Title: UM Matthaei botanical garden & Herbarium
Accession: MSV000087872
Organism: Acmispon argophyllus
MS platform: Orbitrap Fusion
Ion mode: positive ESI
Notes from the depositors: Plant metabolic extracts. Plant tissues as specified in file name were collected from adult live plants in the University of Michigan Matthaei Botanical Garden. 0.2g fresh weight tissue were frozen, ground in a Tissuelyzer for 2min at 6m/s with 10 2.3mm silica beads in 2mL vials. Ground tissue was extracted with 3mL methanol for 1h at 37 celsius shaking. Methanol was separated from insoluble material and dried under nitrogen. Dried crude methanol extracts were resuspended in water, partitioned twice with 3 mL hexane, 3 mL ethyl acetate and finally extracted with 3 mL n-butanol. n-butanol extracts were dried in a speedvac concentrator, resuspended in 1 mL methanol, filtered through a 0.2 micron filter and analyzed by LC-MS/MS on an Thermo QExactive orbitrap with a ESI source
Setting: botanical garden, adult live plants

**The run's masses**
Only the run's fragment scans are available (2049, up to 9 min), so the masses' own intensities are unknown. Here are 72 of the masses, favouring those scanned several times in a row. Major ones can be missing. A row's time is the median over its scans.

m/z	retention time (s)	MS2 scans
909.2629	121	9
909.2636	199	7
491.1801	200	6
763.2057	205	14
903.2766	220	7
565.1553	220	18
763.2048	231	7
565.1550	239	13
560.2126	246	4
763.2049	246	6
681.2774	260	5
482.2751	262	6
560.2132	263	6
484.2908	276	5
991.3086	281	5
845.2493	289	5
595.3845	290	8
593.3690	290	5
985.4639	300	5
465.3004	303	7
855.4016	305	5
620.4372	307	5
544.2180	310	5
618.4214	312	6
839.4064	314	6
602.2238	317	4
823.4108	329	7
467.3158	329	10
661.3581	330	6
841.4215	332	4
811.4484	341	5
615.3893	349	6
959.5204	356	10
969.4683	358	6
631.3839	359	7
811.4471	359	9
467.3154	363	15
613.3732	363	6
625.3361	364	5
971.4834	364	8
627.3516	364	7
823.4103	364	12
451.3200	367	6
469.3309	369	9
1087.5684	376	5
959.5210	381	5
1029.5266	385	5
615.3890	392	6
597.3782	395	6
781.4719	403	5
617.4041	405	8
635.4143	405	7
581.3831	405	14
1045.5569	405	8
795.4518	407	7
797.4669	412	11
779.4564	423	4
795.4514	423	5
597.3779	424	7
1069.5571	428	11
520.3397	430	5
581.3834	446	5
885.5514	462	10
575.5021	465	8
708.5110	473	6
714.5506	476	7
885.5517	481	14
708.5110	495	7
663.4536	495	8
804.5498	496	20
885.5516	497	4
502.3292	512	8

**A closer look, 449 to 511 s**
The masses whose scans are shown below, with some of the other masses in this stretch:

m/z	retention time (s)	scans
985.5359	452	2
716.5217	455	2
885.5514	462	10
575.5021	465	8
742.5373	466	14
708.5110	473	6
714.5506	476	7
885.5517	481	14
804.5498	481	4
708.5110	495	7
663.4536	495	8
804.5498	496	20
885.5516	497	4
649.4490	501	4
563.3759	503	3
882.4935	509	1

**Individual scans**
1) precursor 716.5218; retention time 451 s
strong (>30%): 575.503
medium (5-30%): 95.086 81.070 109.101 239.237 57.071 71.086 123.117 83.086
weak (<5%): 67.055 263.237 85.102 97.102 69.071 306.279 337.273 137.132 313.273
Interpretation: PE 34:2, C39H74NO8P, [M+H]+; phosphatidylethanolamine by its class-specific fragments.
Peak formulas, by exact mass: 57.071 = C4H9+; 67.055 = C5H7+; 71.086 = C5H11+; 81.070 = C6H9+; 83.086 = C6H11+; 95.086 = C7H11+; 109.101 = C8H13+; 123.117 = C9H15+; 239.237 = C16H31O+; 263.237 = C18H31O+; 575.503 = C37H67O4+

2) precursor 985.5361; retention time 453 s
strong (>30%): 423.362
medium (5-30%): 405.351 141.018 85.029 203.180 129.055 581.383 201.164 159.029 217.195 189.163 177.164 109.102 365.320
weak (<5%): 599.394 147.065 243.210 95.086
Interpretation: Likely formula C50H80O19 ([M+H]+, ion C50H81O19+).
Peak formulas, by exact mass: 85.029 = C4H5O2+; 95.086 = C7H11+; 109.102 = C8H13+; 129.055 = C6H9O3+; 141.018 = C6H5O4+; 147.065 = C6H11O4+; 159.029 = C6H7O5+; 177.164 = C13H21+; 189.163 = C14H21+; 201.164 = C15H21+; 203.180 = C15H23+; 217.195 = C16H25+; 365.320 = C27H41+; 405.351 = C30H45+; 423.362 = C30H47O+; 581.383 = C36H53O6+; 599.394 = C36H55O7+

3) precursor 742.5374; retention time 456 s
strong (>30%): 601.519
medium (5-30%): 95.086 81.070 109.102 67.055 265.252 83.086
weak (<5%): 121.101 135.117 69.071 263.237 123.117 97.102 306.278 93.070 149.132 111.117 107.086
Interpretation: [M+H]+ of PE 36:3, C41H76NO8P (rule-based lipid annotation).
Peak formulas, by exact mass: 67.055 = C5H7+; 69.071 = C5H9+; 81.070 = C6H9+; 83.086 = C6H11+; 95.086 = C7H11+; 109.102 = C8H13+; 121.101 = C9H13+; 135.117 = C10H15+; 263.237 = C18H31O+; 265.252 = C18H33O+; 601.519 = C39H69O4+

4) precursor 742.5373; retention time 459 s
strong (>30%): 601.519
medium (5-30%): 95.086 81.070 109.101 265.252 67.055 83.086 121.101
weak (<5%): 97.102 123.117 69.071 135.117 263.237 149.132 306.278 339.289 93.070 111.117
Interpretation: PE 36:3, C41H76NO8P, [M+H]+; phosphatidylethanolamine by its class-specific fragments.
Peak formulas, by exact mass: 67.055 = C5H7+; 69.071 = C5H9+; 81.070 = C6H9+; 83.086 = C6H11+; 95.086 = C7H11+; 97.102 = C7H13+; 109.101 = C8H13+; 121.101 = C9H13+; 123.117 = C9H15+; 135.117 = C10H15+; 263.237 = C18H31O+; 265.252 = C18H33O+; 601.519 = C39H69O4+

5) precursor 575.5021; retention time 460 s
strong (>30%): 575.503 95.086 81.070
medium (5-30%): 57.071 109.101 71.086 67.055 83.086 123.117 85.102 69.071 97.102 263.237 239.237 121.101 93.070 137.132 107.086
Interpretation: Composition C37H67O4+; not identified further.
Peak formulas, by exact mass: 57.071 = C4H9+; 67.055 = C5H7+; 69.071 = C5H9+; 71.086 = C5H11+; 81.070 = C6H9+; 83.086 = C6H11+; 85.102 = C6H13+; 93.070 = C7H9+; 95.086 = C7H11+; 97.102 = C7H13+; 107.086 = C8H11+; 109.101 = C8H13+; 121.101 = C9H13+; 123.117 = C9H15+; 137.132 = C10H17+; 239.237 = C16H31O+; 263.237 = C18H31O+; 575.503 = C37H67O4+ (precursor)

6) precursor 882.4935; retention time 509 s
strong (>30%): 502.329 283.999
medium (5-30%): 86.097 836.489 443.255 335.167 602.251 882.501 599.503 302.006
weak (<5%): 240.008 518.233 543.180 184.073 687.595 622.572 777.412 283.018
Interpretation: Losses from the precursor: CH2O2 to 836.489. By mass alone: 86.097 C5H12N+.

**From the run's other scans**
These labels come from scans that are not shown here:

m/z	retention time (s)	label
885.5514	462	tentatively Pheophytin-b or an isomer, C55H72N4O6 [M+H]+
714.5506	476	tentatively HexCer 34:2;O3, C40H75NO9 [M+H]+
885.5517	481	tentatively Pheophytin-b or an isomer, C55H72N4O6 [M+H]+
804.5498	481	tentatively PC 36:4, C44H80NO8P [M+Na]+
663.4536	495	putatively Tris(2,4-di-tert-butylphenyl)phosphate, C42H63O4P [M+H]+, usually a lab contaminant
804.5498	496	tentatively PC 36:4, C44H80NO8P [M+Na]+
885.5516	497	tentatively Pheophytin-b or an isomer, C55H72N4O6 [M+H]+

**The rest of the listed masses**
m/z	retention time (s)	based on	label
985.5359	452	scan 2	probably C50H80O19 [M+H]+
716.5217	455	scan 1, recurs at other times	PE 34:2, C39H74NO8P [M+H]+ (perhaps background, or a peak's tail)
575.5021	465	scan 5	C37H67O4+
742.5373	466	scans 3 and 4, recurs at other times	PE 36:3, C41H76NO8P [M+H]+ (perhaps background, or a peak's tail)
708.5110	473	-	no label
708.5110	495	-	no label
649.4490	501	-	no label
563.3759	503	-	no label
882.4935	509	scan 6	no label